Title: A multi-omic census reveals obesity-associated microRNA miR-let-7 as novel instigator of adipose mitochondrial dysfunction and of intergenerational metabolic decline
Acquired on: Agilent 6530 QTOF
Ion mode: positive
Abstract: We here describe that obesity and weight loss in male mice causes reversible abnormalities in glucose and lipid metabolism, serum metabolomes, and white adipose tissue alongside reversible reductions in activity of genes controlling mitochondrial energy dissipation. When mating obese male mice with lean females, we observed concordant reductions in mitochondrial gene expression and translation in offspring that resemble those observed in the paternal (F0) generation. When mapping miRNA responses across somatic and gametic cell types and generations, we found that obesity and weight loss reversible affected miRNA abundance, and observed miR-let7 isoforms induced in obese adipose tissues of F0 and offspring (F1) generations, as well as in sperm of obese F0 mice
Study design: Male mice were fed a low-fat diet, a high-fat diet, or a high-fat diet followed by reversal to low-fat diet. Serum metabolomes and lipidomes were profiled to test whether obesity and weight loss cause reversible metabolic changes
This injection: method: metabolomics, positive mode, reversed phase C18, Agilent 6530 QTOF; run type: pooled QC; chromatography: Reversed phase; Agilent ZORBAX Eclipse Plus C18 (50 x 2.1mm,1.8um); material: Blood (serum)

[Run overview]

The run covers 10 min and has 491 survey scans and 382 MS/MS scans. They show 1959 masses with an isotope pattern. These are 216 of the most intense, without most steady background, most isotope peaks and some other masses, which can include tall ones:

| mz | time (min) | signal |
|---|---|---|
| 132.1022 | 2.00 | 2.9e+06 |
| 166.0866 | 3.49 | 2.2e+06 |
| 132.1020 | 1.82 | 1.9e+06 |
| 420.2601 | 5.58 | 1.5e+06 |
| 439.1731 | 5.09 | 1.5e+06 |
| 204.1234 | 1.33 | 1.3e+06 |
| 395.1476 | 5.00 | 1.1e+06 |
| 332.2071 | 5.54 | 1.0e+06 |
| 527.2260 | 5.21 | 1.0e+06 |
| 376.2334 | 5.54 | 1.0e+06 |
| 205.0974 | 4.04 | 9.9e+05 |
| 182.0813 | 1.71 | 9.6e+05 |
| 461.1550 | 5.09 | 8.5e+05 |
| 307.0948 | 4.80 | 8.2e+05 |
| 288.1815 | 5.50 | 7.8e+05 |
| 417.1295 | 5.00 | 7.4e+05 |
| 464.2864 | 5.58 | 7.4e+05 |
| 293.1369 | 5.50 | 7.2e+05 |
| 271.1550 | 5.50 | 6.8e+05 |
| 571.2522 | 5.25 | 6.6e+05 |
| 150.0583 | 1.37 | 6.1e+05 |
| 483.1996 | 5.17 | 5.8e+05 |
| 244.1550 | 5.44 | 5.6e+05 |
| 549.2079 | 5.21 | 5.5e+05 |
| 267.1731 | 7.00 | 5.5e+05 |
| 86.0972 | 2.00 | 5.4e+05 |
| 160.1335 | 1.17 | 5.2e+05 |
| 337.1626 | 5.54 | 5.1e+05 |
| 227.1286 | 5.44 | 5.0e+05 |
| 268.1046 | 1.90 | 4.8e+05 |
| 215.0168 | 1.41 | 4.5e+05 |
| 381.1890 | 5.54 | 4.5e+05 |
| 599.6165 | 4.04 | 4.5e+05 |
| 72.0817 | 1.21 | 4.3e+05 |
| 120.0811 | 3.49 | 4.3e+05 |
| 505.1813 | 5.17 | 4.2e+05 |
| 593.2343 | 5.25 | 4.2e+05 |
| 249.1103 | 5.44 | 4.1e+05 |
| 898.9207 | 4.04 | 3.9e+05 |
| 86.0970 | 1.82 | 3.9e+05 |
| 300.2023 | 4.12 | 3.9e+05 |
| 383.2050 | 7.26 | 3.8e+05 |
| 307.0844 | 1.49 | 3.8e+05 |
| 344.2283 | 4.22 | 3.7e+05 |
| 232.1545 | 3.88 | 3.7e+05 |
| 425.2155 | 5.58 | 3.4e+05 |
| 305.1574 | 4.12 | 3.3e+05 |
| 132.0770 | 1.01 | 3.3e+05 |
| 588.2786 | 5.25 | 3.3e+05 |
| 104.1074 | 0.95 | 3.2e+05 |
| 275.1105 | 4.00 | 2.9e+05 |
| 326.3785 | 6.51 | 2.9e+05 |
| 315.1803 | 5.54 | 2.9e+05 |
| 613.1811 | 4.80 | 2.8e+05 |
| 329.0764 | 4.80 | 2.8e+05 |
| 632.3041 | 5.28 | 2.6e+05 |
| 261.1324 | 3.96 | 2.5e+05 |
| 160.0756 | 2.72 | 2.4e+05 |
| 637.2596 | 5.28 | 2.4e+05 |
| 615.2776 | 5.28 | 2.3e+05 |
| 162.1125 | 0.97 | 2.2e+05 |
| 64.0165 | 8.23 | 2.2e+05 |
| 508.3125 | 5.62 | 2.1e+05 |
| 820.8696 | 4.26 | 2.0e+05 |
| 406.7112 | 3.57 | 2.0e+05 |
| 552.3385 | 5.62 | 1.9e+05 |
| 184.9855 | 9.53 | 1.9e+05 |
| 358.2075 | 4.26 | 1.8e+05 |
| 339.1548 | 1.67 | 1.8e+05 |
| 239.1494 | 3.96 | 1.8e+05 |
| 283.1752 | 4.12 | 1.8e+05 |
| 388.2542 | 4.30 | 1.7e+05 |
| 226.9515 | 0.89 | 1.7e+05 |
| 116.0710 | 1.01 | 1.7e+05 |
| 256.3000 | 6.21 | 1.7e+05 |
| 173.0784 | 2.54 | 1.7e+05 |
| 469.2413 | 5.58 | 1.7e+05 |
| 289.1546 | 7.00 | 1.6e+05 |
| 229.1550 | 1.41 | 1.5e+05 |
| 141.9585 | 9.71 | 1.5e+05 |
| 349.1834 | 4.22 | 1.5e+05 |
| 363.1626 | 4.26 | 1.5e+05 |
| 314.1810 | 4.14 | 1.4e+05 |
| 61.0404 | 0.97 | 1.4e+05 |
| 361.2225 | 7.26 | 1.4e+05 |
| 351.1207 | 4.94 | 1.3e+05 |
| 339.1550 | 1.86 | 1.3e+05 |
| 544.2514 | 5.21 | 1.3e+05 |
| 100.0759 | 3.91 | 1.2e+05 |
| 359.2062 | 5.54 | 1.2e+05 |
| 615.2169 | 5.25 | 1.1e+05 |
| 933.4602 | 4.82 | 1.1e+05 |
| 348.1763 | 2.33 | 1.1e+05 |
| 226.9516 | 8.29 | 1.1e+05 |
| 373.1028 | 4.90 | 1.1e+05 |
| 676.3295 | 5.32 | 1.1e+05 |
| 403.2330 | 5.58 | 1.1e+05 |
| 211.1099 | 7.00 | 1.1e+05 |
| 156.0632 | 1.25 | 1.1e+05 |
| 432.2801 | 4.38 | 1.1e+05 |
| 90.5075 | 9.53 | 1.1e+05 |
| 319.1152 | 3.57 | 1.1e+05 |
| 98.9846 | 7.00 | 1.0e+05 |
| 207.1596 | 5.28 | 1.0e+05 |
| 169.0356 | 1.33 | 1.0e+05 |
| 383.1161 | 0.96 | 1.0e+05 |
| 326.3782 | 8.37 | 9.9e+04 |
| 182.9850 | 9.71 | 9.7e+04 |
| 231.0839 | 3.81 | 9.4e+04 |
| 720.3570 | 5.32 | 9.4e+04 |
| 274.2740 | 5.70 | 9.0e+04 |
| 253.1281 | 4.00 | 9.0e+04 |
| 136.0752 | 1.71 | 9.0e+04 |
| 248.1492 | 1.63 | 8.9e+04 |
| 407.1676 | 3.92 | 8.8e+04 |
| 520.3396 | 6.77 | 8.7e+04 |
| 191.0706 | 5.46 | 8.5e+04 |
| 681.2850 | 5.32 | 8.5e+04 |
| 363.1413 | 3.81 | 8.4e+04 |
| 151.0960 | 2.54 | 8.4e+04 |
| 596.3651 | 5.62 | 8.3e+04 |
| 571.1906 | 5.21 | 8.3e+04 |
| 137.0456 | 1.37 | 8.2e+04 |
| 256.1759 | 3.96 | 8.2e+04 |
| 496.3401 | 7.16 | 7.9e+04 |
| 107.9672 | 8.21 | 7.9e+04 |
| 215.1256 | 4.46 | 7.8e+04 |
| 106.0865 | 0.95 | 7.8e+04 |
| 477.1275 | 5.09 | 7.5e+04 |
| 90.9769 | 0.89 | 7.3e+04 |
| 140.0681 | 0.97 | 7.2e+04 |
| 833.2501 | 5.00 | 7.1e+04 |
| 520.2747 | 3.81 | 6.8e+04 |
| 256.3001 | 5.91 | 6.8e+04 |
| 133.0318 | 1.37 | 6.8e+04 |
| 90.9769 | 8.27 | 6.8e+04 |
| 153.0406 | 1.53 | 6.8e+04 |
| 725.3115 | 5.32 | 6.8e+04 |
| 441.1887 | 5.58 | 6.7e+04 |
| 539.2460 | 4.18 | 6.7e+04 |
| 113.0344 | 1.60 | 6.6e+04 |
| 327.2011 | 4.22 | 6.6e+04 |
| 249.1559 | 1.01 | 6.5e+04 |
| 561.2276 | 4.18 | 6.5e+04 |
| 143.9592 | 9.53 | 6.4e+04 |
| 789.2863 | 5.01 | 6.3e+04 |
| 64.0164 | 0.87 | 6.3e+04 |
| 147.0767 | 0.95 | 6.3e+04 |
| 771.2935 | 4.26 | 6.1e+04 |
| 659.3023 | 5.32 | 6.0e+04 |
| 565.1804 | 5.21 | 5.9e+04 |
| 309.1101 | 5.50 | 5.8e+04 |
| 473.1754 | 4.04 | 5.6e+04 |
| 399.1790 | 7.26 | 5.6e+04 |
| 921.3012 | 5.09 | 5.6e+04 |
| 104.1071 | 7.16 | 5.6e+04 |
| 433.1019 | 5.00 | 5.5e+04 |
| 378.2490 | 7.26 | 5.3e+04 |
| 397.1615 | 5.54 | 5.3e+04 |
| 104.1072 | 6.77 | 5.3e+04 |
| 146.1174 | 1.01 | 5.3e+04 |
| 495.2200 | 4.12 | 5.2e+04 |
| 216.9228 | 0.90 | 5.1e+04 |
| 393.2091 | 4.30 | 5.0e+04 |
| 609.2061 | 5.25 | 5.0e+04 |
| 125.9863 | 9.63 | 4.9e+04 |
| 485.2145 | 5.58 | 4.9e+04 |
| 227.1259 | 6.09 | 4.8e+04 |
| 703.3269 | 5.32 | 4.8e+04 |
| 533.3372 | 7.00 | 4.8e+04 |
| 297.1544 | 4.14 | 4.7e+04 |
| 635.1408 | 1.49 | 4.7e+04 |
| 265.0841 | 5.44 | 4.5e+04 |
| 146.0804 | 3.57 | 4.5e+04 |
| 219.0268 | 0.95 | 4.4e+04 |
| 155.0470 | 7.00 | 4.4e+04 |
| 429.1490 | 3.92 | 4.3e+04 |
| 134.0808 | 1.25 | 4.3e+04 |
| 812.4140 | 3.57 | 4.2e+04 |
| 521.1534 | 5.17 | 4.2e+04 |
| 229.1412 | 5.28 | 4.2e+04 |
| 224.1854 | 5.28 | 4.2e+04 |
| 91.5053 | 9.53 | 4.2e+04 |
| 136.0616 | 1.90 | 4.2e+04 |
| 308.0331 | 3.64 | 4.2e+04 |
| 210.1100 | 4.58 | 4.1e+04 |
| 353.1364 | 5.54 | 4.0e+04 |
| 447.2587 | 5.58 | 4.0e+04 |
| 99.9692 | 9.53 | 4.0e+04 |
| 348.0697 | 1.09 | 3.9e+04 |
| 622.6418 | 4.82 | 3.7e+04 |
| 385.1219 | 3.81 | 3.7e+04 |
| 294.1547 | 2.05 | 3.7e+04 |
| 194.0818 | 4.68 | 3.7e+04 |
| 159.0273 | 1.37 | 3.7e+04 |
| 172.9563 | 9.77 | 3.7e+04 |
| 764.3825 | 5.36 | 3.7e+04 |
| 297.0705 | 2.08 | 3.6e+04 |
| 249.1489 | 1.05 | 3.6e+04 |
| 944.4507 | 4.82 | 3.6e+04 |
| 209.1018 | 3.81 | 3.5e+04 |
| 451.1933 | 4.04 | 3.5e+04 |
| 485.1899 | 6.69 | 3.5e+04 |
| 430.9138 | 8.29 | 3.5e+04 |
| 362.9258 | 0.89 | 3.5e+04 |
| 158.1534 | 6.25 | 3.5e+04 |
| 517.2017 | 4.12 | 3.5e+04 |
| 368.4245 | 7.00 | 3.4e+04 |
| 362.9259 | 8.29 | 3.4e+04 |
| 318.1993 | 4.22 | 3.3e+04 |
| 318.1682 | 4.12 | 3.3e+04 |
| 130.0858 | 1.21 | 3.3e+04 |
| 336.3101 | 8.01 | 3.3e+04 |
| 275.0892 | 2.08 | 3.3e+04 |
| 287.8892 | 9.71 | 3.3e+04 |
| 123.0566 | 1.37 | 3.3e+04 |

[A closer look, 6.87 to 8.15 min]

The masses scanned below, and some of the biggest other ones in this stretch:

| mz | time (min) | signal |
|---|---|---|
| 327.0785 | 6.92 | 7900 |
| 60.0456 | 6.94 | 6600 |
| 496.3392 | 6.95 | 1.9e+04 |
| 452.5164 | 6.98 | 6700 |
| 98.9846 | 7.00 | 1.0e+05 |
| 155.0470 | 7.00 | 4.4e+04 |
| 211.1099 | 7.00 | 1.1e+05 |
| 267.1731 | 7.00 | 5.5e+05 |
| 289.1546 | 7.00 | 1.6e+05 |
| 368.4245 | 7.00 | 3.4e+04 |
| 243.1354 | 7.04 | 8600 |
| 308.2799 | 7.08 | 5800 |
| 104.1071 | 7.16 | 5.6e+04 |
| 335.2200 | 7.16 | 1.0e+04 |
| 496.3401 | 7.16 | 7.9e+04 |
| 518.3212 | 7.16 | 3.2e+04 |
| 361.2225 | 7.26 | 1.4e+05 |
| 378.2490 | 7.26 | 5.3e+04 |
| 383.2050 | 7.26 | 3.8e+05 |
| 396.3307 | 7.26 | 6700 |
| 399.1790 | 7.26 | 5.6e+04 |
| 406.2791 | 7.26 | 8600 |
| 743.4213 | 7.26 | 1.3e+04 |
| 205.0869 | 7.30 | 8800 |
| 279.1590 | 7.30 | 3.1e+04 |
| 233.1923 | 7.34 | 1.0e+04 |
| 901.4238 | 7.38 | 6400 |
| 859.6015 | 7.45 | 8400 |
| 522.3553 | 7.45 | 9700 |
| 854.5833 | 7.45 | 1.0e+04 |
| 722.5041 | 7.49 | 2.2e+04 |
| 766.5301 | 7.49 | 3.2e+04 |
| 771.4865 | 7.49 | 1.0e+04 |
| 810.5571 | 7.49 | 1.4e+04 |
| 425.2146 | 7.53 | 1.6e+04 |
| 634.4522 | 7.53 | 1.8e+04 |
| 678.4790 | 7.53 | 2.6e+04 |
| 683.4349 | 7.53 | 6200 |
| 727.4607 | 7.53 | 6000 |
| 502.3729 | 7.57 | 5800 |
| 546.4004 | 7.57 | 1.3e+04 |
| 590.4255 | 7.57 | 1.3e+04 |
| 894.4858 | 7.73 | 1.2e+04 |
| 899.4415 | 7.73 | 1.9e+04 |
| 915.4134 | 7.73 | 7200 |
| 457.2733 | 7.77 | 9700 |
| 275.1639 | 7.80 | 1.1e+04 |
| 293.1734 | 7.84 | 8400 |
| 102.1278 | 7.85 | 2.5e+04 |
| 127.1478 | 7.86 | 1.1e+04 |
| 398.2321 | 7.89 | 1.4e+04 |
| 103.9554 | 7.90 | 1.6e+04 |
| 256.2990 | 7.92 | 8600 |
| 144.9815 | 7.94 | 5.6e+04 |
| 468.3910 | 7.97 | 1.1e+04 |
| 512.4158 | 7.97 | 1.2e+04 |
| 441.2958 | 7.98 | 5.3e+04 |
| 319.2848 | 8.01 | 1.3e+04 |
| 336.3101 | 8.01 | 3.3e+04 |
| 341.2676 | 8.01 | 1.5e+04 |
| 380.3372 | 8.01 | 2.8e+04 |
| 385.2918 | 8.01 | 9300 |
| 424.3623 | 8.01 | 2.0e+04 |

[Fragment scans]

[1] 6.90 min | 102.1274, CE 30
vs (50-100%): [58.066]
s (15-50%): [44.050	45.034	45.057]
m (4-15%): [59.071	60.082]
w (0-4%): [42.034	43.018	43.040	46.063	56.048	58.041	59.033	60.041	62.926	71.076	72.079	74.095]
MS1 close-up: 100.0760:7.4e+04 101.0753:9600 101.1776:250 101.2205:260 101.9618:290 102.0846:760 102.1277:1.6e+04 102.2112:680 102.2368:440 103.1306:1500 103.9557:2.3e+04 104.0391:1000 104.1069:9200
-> Best ion formula, uncertain: C6H16N+. The call may need more than this one scan.
Ranked candidates for C6H16N [M]+:
trimethyl(propyl)azanium, CCC[N+](C)(C)C 0.37
trimethyl(propan-2-yl)azanium, CC(C)[N+](C)(C)C 0.04
none of these 0.59
Assigned peaks:
m/z 60.082 C3H10N+ (loss of C3H6)
m/z 58.066 C3H8N+ (loss of C3H8)
m/z 44.050 C2H6N+ (loss of C4H10)

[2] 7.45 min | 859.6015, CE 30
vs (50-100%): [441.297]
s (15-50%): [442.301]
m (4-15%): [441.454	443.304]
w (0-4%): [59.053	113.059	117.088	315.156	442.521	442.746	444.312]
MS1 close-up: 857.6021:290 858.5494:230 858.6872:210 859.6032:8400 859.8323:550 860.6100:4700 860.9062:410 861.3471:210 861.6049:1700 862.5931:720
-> Best ion formula, uncertain: C52H84NaO8+. This ion alone may not settle the call.
Assigned peaks:
m/z 441.297 C26H42NaO4+

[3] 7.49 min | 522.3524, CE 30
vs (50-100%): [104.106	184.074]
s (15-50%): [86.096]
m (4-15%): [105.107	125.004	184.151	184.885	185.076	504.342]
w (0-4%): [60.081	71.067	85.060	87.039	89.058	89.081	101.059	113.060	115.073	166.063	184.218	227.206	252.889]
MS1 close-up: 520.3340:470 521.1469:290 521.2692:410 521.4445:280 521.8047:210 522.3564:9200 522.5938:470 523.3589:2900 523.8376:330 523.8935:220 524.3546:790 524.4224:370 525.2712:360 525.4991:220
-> Level 3: LPC 18:1 | C26H52NO7P | [M+H]+.
Assigned peaks:
m/z 184.074 C5H15NO4P+
m/z 104.106 C5H14NO+
m/z 86.096 C5H12N+

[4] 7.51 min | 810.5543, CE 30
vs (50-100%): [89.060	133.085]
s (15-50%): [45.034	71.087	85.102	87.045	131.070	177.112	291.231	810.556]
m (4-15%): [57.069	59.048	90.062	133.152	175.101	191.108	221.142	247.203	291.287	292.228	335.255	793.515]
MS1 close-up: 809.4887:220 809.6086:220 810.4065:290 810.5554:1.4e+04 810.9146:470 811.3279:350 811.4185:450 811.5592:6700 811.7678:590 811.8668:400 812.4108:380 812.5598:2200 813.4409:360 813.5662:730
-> [M+NH4]+ of C41H76O14; a weak lead is CCCCCCCCCc1ccc(OCCOCCOCCOCCOCCOCCOCCOCCOCCOCCOCCOCCOCCO)cc1 or something close to it.
Ranked candidates for C41H76O14 [M+NH4]+:
CCCCCCCCCc1ccc(OCCOCCOCCOCCOCCOCCOCCOCCOCCOCCOCCOCCOCCO)cc1 0.23
CCCCCCC(C)(C)c1ccc(OCCOCCOCCOCCOCCOCCOCCOCCOCCOCCOCCOCCOCCO)cc1 0.05
CCC(C)CCC(CC)c1ccc(OCCOCCOCCOCCOCCOCCOCCOCCOCCOCCOCCOCCOCCO)cc1 0.05
CCCCCC(C)(CC)c1ccc(OCCOCCOCCOCCOCCOCCOCCOCCOCCOCCOCCOCCOCCO)cc1 0.03
none of these 0.64
Assigned peaks:
m/z 810.556 precursor
m/z 292.228 C18H30NO2+
m/z 291.231 C19H31O2+
m/z 177.112 C8H17O4+
m/z 131.070 C6H11O3+
m/z 89.060 C4H9O2+
m/z 87.045 C4H7O2+
m/z 85.102 C6H13+
m/z 57.069 C4H9+
m/z 45.034 C2H5O+

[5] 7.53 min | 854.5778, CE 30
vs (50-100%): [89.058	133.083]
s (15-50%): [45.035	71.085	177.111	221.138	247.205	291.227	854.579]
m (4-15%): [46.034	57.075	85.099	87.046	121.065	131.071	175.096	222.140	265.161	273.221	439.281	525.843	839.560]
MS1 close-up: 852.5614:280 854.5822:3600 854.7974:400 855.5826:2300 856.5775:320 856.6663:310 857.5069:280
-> Low-mass fragments fit 131.071 C6H11O3+.

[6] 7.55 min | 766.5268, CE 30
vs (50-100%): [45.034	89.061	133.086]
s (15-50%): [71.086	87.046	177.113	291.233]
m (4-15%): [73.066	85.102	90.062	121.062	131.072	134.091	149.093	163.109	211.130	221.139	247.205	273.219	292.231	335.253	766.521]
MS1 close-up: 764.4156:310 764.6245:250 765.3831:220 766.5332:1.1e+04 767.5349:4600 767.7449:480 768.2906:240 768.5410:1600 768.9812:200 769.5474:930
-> [M+NH4]+ of C39H72O13; a weak lead is CCCCCCCCCc1ccc(OCCOCCOCCOCCOCCOCCOCCOCCOCCOCCOCCOCCO)cc1 or something close to it.
Ranked candidates for C39H72O13 [M+NH4]+:
CCCCCCCCCc1ccc(OCCOCCOCCOCCOCCOCCOCCOCCOCCOCCOCCOCCO)cc1 0.34
CCCCCCC(C)(C)c1ccc(OCCOCCOCCOCCOCCOCCOCCOCCOCCOCCOCCOCCO)cc1 0.10
CCC(C)CCC(CC)c1ccc(OCCOCCOCCOCCOCCOCCOCCOCCOCCOCCOCCOCCO)cc1 0.06
CCCCC(CCCC)c1ccc(OCCOCCOCCOCCOCCOCCOCCOCCOCCOCCOCCOCCO)cc1 0.03
none of these 0.47
Assigned peaks:
m/z 291.233 C19H31O2+
m/z 247.205 C17H27O+
m/z 221.139 C10H21O5+
m/z 177.113 C8H17O4+
m/z 133.086 C6H13O3+
m/z 89.061 C4H9O2+
m/z 71.086 C5H11+
m/z 45.034 C2H5O+

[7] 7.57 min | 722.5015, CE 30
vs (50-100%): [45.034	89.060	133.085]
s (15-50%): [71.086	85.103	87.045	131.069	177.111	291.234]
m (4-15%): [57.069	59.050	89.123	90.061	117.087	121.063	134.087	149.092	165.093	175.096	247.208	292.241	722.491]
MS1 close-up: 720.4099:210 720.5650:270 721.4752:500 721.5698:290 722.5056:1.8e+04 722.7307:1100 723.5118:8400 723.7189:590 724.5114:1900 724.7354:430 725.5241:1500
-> Low-mass fragments fit 149.092 C5H13N2O3+, 89.060 C4H9O2+, 87.045 C4H7O2+, 71.086 C5H11+, 59.050 C3H7O+, 57.069 C4H9+, 45.034 C2H5O+.

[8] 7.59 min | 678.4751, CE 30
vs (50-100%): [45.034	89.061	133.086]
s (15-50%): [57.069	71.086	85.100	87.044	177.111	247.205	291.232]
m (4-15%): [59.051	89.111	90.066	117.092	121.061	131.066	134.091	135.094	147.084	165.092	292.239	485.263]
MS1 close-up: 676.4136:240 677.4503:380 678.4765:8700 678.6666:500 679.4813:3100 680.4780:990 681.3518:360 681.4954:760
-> Ion C35H68NO11+, likely [M+NH4]+ of C35H64O11; structure open.
Ranked candidates for C35H64O11 [M+NH4]+:
CCCCCCCCCc1ccc(OCCOCCOCCOCCOCCOCCOCCOCCOCCOCCO)cc1 0.29
CCCCCCC(C)(C)c1ccc(OCCOCCOCCOCCOCCOCCOCCOCCOCCOCCO)cc1 0.14
CC(C)C(C)CC(C)(C)c1ccc(OCCOCCOCCOCCOCCOCCOCCOCCOCCOCCO)cc1 0.06
CC(C)CCCCCCc1ccc(OCCOCCOCCOCCOCCOCCOCCOCCOCCOCCO)cc1 0.03
none of these 0.48
Assigned peaks:
m/z 292.239 C19H32O2+•
m/z 291.232 C19H31O2+
m/z 247.205 C17H27O+
m/z 165.092 C10H13O2+
m/z 133.086 C6H13O3+
m/z 117.092 C6H13O2+
m/z 89.061 C4H9O2+
m/z 87.044 C4H7O2+
m/z 71.086 C5H11+
m/z 57.069 C4H9+
m/z 45.034 C2H5O+

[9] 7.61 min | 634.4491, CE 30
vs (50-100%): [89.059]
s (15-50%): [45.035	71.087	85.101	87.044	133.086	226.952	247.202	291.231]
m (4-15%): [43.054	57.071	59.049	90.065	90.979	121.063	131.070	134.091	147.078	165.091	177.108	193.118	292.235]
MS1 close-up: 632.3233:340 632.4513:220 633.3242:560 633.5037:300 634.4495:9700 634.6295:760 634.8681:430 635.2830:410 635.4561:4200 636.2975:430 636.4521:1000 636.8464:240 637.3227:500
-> Low-mass fragments fit 89.059 C4H9O2+, 87.044 C4H7O2+, 85.101 C6H13+, 59.049 C3H7O+, 43.054 C3H7+.

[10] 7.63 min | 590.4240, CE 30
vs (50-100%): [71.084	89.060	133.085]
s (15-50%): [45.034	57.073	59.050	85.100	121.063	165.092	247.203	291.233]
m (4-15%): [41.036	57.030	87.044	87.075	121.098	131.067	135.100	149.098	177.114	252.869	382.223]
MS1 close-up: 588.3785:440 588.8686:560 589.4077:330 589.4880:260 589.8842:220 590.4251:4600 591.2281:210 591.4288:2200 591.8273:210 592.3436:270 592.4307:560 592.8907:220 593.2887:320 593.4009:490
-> Best ion formula, uncertain: C31H60NO9+. The call may need more than this one scan.
Ranked candidates for C31H56O9 [M+NH4]+:
CCCCCCCCCc1ccc(OCCOCCOCCOCCOCCOCCOCCOCCO)cc1 0.24
CCCCCCCCCc1ccccc1OCCOCCOCCOCCOCCOCCOCCOCCO 0.05
CCCCCCC(C)(C)c1ccc(OCCOCCOCCOCCOCCOCCOCCOCCO)cc1 0.03
none of these 0.68
Assigned peaks:
m/z 291.233 C19H31O2+
m/z 165.092 C10H13O2+
m/z 87.044 C4H7O2+
m/z 59.050 C3H7O+
m/z 45.034 C2H5O+

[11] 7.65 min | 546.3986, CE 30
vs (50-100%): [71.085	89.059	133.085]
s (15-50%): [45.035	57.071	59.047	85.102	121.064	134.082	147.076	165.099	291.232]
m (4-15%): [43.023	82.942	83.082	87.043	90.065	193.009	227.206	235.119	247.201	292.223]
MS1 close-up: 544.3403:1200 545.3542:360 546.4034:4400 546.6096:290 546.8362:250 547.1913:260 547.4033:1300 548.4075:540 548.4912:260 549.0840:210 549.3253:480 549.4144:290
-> Best ion formula, uncertain: C29H56NO8+. The call may need more than this one scan.

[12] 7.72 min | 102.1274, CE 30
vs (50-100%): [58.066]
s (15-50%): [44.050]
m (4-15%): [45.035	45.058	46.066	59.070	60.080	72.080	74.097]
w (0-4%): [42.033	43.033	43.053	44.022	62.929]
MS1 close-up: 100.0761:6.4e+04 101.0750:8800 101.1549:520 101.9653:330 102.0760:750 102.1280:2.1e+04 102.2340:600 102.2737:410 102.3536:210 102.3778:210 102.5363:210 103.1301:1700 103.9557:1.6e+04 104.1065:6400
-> Ion C6H16N+, likely [M+H]+ of C6H15N; structure open.
Ranked candidates for C6H15N [M+H]+:
Triethylamine, CCN(CC)CC 0.35
none of these 0.65
Assigned peaks:
m/z 74.097 C4H12N+ (loss of C2H4)
m/z 72.080 C4H10N+ (loss of C2H6)
m/z 60.080 C3H10N+ (loss of C3H6)
m/z 58.066 C3H8N+ (loss of C3H8)
m/z 44.050 C2H6N+ (loss of C4H10)

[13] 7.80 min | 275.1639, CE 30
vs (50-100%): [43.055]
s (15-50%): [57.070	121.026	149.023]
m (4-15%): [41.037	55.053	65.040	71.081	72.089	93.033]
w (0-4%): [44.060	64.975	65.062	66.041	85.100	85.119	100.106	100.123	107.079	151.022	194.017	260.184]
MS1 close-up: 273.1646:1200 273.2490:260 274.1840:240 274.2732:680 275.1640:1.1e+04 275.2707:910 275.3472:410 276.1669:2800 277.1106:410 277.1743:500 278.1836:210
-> Best ion formula, uncertain: C17H23O3+. This ion alone may not settle the call.
Assigned peaks:
m/z 149.023 C8H5O3+
m/z 93.033 C6H5O+
m/z 65.040 C5H5+
m/z 57.070 C4H9+
m/z 55.053 C4H7+
m/z 43.055 C3H7+

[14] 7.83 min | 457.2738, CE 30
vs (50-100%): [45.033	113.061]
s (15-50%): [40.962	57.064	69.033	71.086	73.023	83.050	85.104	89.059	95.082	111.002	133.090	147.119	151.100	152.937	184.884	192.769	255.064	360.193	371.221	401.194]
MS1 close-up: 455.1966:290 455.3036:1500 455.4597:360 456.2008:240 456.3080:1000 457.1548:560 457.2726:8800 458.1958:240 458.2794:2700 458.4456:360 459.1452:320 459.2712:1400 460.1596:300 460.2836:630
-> Best ion formula, uncertain: C28H38FO4+. Some main peaks are unassigned, so the spectrum may be mixed.

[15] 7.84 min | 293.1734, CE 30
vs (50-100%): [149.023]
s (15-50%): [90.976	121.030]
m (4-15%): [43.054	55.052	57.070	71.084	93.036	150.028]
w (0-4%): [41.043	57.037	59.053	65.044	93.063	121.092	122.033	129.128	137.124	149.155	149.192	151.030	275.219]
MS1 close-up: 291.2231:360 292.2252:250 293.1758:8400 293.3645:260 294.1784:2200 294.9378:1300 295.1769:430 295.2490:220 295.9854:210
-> Best ion formula, uncertain: C17H25O4+. This ion alone may not settle the call.
Assigned peaks:
m/z 149.023 C8H5O3+
m/z 57.070 C4H9+
m/z 43.054 C3H7+

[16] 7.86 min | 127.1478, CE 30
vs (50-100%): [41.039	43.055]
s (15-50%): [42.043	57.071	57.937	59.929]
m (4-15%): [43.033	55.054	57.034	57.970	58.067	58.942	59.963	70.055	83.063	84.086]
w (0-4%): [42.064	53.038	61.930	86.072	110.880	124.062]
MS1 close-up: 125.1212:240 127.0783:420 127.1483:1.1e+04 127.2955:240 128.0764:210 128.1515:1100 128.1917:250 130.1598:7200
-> The ion is C9H19+.

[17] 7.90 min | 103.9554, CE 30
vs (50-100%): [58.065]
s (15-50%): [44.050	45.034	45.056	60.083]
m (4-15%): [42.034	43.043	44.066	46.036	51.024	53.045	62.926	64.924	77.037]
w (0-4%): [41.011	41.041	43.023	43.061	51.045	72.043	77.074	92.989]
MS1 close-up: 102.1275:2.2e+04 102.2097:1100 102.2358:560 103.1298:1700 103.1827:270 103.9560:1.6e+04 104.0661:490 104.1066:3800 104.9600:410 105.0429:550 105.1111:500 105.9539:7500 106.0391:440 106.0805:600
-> No annotation.

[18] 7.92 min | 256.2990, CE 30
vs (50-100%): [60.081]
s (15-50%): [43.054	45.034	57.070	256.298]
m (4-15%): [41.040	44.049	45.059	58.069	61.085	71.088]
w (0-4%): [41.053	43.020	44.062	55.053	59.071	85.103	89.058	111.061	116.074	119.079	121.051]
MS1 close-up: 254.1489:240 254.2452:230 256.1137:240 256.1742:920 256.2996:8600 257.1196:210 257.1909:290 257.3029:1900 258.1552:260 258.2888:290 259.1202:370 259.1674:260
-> Tentative formulas, best first: C17H38N+ 0.57. Assuming C17H38N+: peaks explained: 60.081 C3H10N+, 57.070 C4H9+, 44.049 C2H6N+, 43.054 C3H7+, 41.040 C3H5+.

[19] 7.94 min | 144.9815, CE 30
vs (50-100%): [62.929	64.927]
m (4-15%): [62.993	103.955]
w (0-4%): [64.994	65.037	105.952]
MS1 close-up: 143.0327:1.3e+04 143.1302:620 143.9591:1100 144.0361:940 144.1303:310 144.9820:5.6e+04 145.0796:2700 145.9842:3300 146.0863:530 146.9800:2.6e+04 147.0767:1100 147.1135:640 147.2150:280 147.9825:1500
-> Likely inorganic or metal-containing ion.

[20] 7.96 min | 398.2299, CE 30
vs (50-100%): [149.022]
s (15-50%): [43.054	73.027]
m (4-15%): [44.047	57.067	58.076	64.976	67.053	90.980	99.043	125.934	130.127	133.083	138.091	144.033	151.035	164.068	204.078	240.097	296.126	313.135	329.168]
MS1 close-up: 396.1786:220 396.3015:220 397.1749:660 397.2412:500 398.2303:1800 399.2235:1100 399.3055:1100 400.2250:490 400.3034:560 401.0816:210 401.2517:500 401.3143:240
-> The ion is C24H32NO4+. This scan alone may not settle the call.

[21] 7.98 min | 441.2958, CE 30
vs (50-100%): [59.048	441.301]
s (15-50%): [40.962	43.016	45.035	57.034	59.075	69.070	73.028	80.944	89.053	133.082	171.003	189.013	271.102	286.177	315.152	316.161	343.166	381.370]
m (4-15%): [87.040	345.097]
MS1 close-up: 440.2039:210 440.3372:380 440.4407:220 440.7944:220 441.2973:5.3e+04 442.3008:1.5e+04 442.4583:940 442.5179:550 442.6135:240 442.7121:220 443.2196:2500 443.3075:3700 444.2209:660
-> Low-mass fragments fit 73.028 C3H5O2+, 69.070 C5H9+, 57.034 C3H5O+.

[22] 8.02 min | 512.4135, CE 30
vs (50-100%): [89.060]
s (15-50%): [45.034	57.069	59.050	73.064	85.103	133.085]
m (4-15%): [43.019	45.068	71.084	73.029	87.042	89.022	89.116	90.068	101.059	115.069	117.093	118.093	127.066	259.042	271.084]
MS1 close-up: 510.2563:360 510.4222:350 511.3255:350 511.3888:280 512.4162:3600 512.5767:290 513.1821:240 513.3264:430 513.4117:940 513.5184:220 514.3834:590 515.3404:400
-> Best ion formula, uncertain: C26H58NO8+. The call may need more than this one scan.
Ranked candidates for C26H54O8 [M+NH4]+:
Dodecylheptaglycol, CCCCCCCCCCCCOCCOCCOCCOCCOCCOCCOCCO 0.38
none of these 0.62
Assigned peaks:
m/z 89.060 C4H9O2+
m/z 73.064 C4H9O+
m/z 73.029 C3H5O2+
m/z 57.069 C4H9+
m/z 45.034 C2H5O+
m/z 43.019 C2H3O+

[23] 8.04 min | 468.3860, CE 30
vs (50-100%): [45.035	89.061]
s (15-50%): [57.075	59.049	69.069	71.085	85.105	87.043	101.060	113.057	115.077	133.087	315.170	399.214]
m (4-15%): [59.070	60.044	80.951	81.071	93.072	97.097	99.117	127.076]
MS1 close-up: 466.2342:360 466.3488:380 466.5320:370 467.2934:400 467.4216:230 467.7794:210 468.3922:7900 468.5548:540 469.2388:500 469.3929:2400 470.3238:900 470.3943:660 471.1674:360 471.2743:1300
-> Low-mass fragments fit 133.087 C6H13O3+, 101.060 C5H9O2+, 99.117 C7H15+, 81.071 C6H9+, 71.085 C5H11+, 69.069 C5H9+, 60.044 C2H6NO+, 59.049 C3H7O+.

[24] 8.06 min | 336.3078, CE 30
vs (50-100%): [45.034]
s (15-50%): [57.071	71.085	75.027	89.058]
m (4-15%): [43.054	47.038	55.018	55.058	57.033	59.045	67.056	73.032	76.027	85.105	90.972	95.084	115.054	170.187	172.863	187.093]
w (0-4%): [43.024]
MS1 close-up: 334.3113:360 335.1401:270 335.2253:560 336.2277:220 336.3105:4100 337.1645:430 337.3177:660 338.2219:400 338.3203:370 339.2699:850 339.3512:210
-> Low-mass fragments fit 57.033 C3H5O+, 55.018 C3H3O+, 45.034 C2H5O+, 43.054 C3H7+.

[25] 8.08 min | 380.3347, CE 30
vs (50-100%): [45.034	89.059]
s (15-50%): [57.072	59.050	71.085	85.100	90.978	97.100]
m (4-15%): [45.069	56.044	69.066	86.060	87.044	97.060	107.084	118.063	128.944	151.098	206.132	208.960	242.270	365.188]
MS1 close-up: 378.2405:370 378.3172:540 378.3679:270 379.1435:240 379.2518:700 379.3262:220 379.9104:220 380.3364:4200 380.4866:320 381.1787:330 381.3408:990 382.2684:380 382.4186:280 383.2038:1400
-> Low-mass fragments fit 89.059 C4H9O2+, 87.044 C4H7O2+, 86.060 C4H8NO+, 71.085 C5H11+, 45.034 C2H5O+.

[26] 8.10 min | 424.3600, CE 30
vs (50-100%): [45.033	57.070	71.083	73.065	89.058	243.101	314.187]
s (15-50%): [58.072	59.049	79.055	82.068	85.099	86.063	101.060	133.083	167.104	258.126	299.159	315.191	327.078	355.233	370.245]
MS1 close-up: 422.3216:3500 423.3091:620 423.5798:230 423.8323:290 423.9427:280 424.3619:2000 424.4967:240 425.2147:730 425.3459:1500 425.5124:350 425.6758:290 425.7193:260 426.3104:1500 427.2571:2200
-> Low-mass fragments fit 101.060 C5H9O2+, 79.055 C6H7+, 73.065 C4H9O+, 59.049 C3H7O+, 57.070 C4H9+, 45.033 C2H5O+.

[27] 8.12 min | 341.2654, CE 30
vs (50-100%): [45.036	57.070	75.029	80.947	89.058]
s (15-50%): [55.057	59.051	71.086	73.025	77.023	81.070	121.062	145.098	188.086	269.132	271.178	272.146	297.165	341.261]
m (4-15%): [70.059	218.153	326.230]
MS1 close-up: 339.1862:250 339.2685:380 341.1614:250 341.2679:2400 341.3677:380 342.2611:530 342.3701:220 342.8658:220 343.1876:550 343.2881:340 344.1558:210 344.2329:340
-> Low-mass fragments fit 81.070 C6H9+, 77.023 C2H5O3+, 71.086 C5H11+, 57.070 C4H9+.

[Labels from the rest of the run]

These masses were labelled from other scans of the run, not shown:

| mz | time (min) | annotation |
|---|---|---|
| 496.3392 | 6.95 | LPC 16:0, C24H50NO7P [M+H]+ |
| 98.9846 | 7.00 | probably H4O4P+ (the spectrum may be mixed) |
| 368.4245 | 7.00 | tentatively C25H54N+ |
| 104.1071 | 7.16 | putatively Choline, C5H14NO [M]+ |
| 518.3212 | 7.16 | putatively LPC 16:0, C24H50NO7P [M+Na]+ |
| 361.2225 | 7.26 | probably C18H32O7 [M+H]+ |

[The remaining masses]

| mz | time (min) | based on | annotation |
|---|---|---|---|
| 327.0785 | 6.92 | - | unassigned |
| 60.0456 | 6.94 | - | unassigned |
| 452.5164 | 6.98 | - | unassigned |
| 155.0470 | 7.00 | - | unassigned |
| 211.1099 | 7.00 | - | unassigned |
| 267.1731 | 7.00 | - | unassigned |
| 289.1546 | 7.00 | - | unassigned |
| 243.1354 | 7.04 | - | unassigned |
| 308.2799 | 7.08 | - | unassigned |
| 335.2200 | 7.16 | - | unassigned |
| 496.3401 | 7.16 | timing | probably [M+H]+ of the molecule that gives 518.3212 (putatively LPC 16:0) |
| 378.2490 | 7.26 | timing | probably [M+NH4]+ of the molecule that gives 361.2225 (C18H32O7) |
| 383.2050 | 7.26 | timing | probably [M+Na]+ of the molecule that gives 361.2225 (C18H32O7) |
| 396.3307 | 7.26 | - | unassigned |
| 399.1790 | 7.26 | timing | probably [M+K]+ of the molecule that gives 361.2225 (C18H32O7) |
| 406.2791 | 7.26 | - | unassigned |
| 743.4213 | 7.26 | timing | probably [2M+Na]+ of the molecule that gives 361.2225 (C18H32O7) |
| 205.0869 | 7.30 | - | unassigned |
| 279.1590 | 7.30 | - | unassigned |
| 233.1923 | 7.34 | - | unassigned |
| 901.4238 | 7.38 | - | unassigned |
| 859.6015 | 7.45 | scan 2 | tentatively C52H84NaO8+ |
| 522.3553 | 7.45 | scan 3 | LPC 18:1, C26H52NO7P [M+H]+ |
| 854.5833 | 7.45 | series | probably an ethoxylated polymer, one of a series 44.026 Da apart in neutral mass |
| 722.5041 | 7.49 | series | probably an ethoxylated polymer, one of a series 44.026 Da apart in neutral mass |
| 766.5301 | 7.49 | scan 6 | tentatively CCCCCCCCCc1ccc(OCCOCCOCCOCCOCCOCCOCCOCCOCCOCCOCCOCCO)cc1 or an isomer, C39H72O13 [M+NH4]+, usually a lab contaminant |
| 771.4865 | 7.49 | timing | probably [M+Na]+ of the molecule that gives 766.5301 (C39H72O13), usually a lab contaminant |
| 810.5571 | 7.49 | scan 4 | tentatively CCCCCCCCCc1ccc(OCCOCCOCCOCCOCCOCCOCCOCCOCCOCCOCCOCCOCCO)cc1 or an isomer, C41H76O14 [M+NH4]+, usually a lab contaminant |
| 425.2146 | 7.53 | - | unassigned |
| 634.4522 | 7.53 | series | probably an ethoxylated polymer, one of a series 44.026 Da apart in neutral mass |
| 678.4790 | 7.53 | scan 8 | probably C35H64O11 [M+NH4]+, in a PEG-type series, so probably a contaminant |
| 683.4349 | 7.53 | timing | probably [M+Na]+ of the molecule that gives 678.4790 (C35H64O11), in a PEG-type series, so probably a contaminant |
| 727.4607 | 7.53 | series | probably an ethoxylated polymer, one of a series 44.026 Da apart in neutral mass |
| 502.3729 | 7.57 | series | probably an ethoxylated polymer, one of a series 44.026 Da apart in neutral mass |
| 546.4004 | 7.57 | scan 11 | tentatively C29H56NO8+, in a PEG-type series, so probably a contaminant |
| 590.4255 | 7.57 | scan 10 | tentatively C31H60NO9+, in a PEG-type series, so probably a contaminant |
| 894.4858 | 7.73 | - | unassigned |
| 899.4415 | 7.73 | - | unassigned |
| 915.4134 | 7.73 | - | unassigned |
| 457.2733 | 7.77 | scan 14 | tentatively C28H38FO4+ (the spectrum may be mixed) |
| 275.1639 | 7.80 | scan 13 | tentatively C17H23O3+ |
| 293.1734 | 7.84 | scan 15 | tentatively C17H25O4+ |
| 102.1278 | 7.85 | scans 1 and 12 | probably C6H15N [M+H]+ |
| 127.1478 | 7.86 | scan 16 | probably C9H19+ |
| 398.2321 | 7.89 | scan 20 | probably C24H32NO4+ |
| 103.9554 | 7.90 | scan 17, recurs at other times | unassigned (perhaps background, or a peak's tail) |
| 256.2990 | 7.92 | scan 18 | unassigned |
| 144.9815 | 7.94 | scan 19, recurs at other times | probably an inorganic or metal-containing ion (perhaps background, or a peak's tail) |
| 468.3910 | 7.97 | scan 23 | unassigned |
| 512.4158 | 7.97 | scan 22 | tentatively C26H58NO8+ |
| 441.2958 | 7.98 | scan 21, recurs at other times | unassigned (perhaps background, or a peak's tail) |
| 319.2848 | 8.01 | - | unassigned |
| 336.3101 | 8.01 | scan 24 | unassigned |
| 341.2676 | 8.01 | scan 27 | unassigned |
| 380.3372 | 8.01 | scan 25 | unassigned |
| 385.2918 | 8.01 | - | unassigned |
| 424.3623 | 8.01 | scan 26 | unassigned |

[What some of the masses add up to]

- At 7.16 min, 2 masses probably come from one molecule, putatively LPC 16:0 (C24H50NO7P): 518.3212 [M+Na]+ and 496.3401 [M+H]+.
- At 7.26 min, 5 masses probably come from one molecule, C18H32O7: 361.2225 [M+H]+, 383.2050 [M+Na]+, 378.2490 [M+NH4]+, 399.1790 [M+K]+ and 743.4213 [2M+Na]+.
- At 7.49 min, 2 masses probably come from one molecule, tentatively CCCCCCCCCc1ccc(OCCOCCOCCOCCOCCOCCOCCOCCOCCOCCOCCOCCO)cc1 or an isomer (C39H72O13), usually a lab contaminant: 766.5301 [M+NH4]+ and 771.4865 [M+Na]+.
- At 7.53 min, 2 masses probably come from one molecule, C35H64O11, in a PEG-type series, so probably a contaminant: 678.4790 [M+NH4]+ and 683.4349 [M+Na]+.